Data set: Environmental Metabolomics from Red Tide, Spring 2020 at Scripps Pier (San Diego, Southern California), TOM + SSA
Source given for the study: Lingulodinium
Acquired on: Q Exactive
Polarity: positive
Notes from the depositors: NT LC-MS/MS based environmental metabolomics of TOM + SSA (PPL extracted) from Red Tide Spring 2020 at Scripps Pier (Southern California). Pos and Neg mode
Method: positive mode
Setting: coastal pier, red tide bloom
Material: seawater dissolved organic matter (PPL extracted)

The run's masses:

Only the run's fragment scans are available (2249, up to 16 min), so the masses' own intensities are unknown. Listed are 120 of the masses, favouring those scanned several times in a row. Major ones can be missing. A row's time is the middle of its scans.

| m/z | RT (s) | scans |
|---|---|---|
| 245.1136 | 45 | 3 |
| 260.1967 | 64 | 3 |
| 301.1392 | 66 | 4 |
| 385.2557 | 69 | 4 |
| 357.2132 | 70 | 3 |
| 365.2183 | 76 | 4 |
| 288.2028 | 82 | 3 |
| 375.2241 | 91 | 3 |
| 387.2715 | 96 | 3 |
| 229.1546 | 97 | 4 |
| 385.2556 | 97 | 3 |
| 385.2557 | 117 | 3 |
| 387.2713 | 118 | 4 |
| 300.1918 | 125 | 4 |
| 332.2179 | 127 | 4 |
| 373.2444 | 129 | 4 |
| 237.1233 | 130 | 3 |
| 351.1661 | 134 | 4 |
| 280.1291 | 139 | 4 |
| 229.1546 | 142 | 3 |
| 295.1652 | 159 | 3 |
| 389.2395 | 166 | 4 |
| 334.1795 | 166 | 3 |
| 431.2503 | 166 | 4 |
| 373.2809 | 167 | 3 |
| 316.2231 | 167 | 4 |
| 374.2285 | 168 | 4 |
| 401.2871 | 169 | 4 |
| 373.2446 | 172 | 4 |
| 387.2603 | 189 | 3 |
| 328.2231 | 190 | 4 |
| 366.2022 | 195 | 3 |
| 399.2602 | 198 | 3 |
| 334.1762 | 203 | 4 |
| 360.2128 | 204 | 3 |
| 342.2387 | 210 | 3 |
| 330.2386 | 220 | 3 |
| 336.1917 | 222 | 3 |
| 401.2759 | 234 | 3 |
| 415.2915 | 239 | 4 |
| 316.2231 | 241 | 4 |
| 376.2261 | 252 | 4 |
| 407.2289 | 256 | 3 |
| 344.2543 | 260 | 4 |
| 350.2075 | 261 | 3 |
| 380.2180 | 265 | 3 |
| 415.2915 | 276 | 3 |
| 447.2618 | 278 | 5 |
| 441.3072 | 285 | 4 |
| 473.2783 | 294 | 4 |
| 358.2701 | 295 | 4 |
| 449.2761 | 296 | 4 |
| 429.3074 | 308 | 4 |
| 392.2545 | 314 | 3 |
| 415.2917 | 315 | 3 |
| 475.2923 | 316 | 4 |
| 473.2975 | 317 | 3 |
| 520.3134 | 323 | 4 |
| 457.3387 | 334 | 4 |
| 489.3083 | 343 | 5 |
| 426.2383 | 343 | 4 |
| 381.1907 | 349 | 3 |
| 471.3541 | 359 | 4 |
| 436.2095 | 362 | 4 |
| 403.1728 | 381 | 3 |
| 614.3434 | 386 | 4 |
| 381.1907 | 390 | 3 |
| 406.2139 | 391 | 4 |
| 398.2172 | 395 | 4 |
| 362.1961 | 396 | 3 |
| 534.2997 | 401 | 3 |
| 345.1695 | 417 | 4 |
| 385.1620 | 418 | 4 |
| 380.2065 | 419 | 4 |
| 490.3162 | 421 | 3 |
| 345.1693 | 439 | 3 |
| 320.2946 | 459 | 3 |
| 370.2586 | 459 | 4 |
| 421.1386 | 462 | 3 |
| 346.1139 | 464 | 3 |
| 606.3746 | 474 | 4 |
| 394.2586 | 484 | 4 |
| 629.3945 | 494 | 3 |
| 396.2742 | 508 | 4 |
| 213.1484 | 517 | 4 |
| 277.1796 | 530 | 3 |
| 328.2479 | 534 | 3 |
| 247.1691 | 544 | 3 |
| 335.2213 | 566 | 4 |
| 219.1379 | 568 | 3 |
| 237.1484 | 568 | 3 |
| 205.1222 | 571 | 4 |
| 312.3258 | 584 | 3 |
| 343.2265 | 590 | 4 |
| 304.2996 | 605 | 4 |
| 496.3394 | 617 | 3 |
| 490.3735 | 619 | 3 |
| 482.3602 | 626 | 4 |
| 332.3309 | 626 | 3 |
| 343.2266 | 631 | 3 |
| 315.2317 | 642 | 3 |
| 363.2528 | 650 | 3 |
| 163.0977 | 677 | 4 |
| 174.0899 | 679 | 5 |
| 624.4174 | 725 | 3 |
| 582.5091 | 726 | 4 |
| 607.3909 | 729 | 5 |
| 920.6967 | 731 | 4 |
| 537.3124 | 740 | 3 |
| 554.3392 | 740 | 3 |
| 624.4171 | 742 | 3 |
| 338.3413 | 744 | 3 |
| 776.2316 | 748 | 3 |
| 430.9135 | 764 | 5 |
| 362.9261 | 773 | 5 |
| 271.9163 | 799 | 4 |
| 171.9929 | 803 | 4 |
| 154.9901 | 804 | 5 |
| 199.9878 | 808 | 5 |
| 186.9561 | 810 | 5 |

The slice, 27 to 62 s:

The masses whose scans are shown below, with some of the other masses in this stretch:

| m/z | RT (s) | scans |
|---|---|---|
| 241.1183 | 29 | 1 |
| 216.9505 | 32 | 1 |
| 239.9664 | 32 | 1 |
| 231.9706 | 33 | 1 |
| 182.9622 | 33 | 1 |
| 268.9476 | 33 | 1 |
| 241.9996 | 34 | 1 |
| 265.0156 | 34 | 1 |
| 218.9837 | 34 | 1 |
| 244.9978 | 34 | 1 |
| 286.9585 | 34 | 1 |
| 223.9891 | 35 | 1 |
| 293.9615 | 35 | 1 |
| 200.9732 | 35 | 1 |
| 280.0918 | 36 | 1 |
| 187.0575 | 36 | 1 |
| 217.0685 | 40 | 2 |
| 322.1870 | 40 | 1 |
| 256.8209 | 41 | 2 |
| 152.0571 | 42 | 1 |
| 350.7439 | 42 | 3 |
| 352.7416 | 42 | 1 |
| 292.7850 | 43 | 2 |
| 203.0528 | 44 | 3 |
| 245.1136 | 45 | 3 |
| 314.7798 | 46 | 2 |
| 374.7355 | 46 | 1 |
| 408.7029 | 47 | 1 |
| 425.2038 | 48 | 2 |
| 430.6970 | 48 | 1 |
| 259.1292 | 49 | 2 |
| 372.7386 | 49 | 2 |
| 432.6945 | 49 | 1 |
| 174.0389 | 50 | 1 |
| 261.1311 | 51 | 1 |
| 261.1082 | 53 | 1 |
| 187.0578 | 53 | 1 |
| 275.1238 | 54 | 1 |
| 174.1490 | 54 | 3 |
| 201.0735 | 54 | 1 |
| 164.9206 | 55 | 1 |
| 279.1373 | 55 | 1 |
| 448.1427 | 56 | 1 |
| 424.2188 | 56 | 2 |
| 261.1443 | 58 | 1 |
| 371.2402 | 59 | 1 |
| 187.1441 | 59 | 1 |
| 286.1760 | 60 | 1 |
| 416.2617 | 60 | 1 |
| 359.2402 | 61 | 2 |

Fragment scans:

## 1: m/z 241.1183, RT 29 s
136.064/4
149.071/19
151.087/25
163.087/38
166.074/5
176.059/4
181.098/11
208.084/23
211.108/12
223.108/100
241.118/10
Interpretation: Assigned ions: 223.108 C11H15N2O3+, 211.108 C10H15N2O3+, 181.098 C9H13N2O2+, 163.087 C9H11N2O+, 151.087 C8H11N2O+, 149.071 C8H9N2O+. C11H17N2O4+; most likely C11H16N2O4 as [M+H]+. No structure assigned.

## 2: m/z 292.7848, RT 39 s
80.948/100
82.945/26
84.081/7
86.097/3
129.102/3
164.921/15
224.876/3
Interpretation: Reads as inorganic or metal-containing ion.

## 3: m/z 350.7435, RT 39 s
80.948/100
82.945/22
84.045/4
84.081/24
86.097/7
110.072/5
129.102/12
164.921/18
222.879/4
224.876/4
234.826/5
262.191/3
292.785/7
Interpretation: Reads as inorganic or metal-containing ion.

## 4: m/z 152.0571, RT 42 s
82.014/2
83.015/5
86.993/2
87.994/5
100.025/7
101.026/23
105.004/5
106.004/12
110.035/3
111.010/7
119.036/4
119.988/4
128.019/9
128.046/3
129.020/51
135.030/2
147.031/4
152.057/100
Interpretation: Assigned product ions: 110.035 C4H4N3O+, 106.004 C4N3O+. Composition C5H6N5O+; not identified further.

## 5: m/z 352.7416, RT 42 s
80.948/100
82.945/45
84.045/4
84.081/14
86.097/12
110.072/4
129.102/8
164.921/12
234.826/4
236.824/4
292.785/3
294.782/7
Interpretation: Reads as inorganic or metal-containing ion.

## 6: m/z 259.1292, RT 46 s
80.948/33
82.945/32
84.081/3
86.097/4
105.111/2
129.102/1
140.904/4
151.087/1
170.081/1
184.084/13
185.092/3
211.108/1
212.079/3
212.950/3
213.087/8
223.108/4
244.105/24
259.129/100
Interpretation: Precursor loses 2 H2O to 223.108, C2H6O to 213.087. Fragment formulas: 223.108 C11H15N2O3+, 213.087 C9H13N2O4+, 86.097 C5H12N+. C11H19N2O5+; most likely C11H18N2O5 as [M+H]+. No structure assigned.

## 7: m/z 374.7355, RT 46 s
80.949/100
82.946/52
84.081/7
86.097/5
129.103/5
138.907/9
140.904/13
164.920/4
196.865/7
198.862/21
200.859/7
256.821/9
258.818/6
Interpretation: Reads as inorganic or metal-containing ion.

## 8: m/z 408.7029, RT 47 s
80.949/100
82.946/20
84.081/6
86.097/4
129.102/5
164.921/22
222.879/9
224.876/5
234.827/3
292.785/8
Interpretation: Reads as inorganic or metal-containing ion.

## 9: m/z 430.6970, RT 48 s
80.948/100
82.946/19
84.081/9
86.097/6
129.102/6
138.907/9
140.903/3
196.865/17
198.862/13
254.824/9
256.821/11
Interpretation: Reads as inorganic or metal-containing ion.

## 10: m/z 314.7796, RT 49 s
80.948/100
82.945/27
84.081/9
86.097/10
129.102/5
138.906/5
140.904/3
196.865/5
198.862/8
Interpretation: Reads as inorganic or metal-containing ion.

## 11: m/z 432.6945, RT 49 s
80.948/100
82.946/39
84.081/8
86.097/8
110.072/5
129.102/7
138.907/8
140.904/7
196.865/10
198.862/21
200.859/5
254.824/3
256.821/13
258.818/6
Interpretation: Reads as inorganic or metal-containing ion.

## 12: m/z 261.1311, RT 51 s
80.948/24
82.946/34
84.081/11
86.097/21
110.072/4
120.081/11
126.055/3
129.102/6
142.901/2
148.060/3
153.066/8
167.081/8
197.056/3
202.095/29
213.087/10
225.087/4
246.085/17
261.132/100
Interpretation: Fragments with one fitting formula: 167.081 C8H11N2O2+, 153.066 C7H9N2O2+, 110.072 C5H8N3+, 86.097 C5H12N+, 84.081 C5H10N+. Possible markers: 86.097 (leucine or isoleucine immonium), 84.081 (lysine or pipecolate immonium).

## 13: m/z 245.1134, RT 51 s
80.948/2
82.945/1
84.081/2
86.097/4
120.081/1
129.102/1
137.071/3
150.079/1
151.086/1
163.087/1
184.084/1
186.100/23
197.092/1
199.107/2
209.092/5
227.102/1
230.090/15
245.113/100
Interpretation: Precursor loses 2 H2O to 209.092. Likely Palythine, COC1=C(NCC(=O)O)CC(O)(CO)CC1=N (C10H16N2O5, [M+H]+). Class: Carboxylic acids and derivatives.
Structure candidates for C10H16N2O5 [M+H]+, most likely first:
  78% Palythine, COC1=C(NCC(=O)O)CC(O)(CO)CC1=N
  22% not listed

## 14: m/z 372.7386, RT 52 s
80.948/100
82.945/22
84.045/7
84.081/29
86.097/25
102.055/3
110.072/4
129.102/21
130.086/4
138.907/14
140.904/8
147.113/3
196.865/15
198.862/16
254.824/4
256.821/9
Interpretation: Reads as inorganic or metal-containing ion. This scan alone may not settle the call.

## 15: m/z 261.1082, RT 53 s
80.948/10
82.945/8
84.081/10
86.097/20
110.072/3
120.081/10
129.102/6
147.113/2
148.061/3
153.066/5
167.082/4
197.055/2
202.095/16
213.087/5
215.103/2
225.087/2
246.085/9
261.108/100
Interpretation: C10H17N2O6+; most likely C10H16N2O6 as [M+H]+. No structure assigned. Class: Carboxylic acids and derivatives.
Structure candidates for C10H16N2O6 [M+H]+, most likely first:
  7% COC1=C(N)CC(O)(CO)C(O)C1=NCC(=O)O (in silico)
  3% COC1=C(N)C(O)C(O)(CO)CC1=NCC(=O)O (in silico)
  90% not listed

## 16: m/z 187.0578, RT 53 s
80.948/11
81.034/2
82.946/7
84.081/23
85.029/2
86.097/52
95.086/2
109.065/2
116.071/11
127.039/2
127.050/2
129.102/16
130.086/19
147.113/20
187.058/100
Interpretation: Unassigned.

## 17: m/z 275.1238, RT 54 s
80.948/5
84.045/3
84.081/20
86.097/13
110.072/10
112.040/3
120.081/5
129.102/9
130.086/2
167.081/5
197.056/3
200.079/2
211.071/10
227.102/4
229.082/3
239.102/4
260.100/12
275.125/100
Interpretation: Precursor loses 2 H2O to 239.102, C2H6O to 229.082. C11H19N2O6+; most likely C11H18N2O6 as [M+H]+. No structure assigned. This scan alone may not settle the call.

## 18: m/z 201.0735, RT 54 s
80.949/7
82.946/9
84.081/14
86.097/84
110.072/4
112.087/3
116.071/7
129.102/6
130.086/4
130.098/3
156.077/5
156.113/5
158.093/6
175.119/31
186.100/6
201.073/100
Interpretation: Fragments with one fitting formula: 156.077 C6H10N3O2+.

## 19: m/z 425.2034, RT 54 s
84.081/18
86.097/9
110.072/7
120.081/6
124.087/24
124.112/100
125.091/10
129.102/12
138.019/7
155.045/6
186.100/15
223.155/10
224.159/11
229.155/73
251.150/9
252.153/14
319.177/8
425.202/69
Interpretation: Fragments with one fitting formula: 124.112 C8H14N+, 124.087 C6H10N3+, 110.072 C5H8N3+, 86.097 C5H12N+, 84.081 C5H10N+. Possible markers: 84.081 (lysine or pipecolate immonium). Ranked ion formulas (unconfirmed): C19H29N4O7+, score 0.09.

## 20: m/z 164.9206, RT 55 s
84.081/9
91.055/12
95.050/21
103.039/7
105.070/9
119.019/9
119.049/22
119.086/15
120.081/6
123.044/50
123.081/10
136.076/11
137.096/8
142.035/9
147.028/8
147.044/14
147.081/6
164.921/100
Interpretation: Unknown.

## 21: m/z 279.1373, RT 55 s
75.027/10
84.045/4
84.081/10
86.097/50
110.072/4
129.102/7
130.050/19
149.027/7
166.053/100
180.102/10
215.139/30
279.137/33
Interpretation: C11H23N2O4S+; most likely C11H22N2O4S as [M+H]+. No structure assigned. Class: Carboxylic acids and derivatives.
Structure candidates for C11H22N2O4S [M+H]+, most likely first:
  39% Ile-Met(O), CCC(C)C(N)C(=O)NC(CC[S+](C)[O-])C(=O)O
  18% CC(C)CC(N)C(=O)NC(CCS(C)=O)C(=O)O
  43% not listed

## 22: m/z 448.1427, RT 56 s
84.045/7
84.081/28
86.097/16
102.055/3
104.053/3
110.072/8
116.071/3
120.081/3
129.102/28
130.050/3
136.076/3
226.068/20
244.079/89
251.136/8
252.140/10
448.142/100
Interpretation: Fragments: 244.079 C8H15NNaO6+, 226.068 C8H13NNaO5+, 86.097 C5H12N+, 84.081 C5H10N+. C16H27NNaO12+; most likely C16H27NO12 as [M+Na]+. No structure assigned.

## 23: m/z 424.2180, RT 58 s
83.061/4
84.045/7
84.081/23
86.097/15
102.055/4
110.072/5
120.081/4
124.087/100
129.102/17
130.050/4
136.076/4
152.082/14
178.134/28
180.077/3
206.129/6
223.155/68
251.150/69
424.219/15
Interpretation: Fragments with one fitting formula: 152.082 C7H10N3O+, 124.087 C6H10N3+, 86.097 C5H12N+, 84.081 C5H10N+, 84.045 C4H6NO+. Possible markers: 84.081 (lysine or pipecolate immonium).

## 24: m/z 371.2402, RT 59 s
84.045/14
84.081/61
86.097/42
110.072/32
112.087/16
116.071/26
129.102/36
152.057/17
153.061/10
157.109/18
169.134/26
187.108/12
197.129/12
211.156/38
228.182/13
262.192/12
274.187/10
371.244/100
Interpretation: Fragments with one fitting formula: 169.134 C9H17N2O+, 116.071 C5H10NO2+, 110.072 C5H8N3+, 86.097 C5H12N+, 84.081 C5H10N+. Possible markers: 110.072 (histidine immonium), 86.097 (leucine or isoleucine immonium), 84.081 (lysine or pipecolate immonium). Ranked ion formulas (unconfirmed): C16H31N6O4+, score 0.55. The first would be C16H30N6O4 as [M+H]+.

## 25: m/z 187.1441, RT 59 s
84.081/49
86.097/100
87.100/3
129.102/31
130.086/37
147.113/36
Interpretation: C9H19N2O2+; most likely C9H18N2O2 as [M+H]+. No structure assigned. Class: Carboxylic acids and derivatives.

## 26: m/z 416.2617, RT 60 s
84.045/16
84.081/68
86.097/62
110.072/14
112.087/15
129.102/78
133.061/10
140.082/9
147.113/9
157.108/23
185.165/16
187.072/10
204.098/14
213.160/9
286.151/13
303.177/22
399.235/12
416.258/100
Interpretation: Precursor loses NH3 to 399.235. Fragments with one fitting formula: 157.108 C6H13N4O+, 112.087 C5H10N3+, 86.097 C5H12N+, 84.081 C5H10N+, 84.045 C4H6NO+. Possible markers: 86.097 (leucine or isoleucine immonium), 84.081 (lysine or pipecolate immonium), 84.045 (glutamate or glutamine fragment). Ranked ion formulas (unconfirmed): C17H34N7O5+, score 0.17.

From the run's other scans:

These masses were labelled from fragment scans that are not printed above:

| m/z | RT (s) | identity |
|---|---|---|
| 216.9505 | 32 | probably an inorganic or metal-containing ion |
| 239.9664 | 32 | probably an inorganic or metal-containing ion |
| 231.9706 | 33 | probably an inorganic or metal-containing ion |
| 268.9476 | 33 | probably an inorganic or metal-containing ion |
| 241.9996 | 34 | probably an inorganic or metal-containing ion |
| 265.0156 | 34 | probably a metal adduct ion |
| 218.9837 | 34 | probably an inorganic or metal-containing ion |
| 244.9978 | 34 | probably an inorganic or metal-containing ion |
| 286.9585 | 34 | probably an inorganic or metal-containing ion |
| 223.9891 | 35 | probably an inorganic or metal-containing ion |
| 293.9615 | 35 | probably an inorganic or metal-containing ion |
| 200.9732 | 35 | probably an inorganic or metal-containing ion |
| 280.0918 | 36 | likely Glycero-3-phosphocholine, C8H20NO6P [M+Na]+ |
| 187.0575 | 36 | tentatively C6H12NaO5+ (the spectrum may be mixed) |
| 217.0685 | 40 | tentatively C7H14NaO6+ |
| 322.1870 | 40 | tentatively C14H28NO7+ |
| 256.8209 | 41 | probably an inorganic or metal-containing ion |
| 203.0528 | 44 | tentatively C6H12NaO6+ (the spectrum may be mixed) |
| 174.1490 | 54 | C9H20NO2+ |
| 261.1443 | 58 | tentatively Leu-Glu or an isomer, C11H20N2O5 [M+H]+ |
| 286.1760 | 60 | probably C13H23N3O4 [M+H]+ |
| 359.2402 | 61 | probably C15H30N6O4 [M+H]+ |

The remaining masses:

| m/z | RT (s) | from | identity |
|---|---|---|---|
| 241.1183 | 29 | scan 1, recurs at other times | probably C11H16N2O4 [M+H]+ (perhaps background, or a peak's tail) |
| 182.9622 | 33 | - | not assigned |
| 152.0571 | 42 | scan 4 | probably C5H6N5O+ |
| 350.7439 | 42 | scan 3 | probably an inorganic or metal-containing ion |
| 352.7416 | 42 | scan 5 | probably an inorganic or metal-containing ion |
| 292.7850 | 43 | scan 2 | probably an inorganic or metal-containing ion |
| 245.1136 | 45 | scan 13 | likely Palythine, C10H16N2O5 [M+H]+ |
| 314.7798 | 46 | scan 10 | probably an inorganic or metal-containing ion |
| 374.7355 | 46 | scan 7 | probably an inorganic or metal-containing ion |
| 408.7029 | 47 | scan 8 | probably an inorganic or metal-containing ion |
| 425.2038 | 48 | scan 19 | not assigned |
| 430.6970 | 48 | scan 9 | probably an inorganic or metal-containing ion |
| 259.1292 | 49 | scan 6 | probably C11H18N2O5 [M+H]+ |
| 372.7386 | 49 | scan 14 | probably an inorganic or metal-containing ion |
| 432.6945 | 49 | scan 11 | probably an inorganic or metal-containing ion |
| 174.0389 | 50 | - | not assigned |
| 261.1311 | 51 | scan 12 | not assigned |
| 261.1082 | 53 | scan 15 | probably C10H16N2O6 [M+H]+ |
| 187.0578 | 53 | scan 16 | not assigned |
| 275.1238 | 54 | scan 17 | probably C11H18N2O6 [M+H]+ |
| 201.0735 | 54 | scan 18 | not assigned |
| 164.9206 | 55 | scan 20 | not assigned |
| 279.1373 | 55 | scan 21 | probably C11H22N2O4S [M+H]+ |
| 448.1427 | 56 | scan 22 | probably C16H27NO12 [M+Na]+ |
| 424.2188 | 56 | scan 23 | not assigned |
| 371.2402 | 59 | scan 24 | not assigned |
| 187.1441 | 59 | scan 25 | probably C9H18N2O2 [M+H]+ |
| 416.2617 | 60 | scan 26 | not assigned |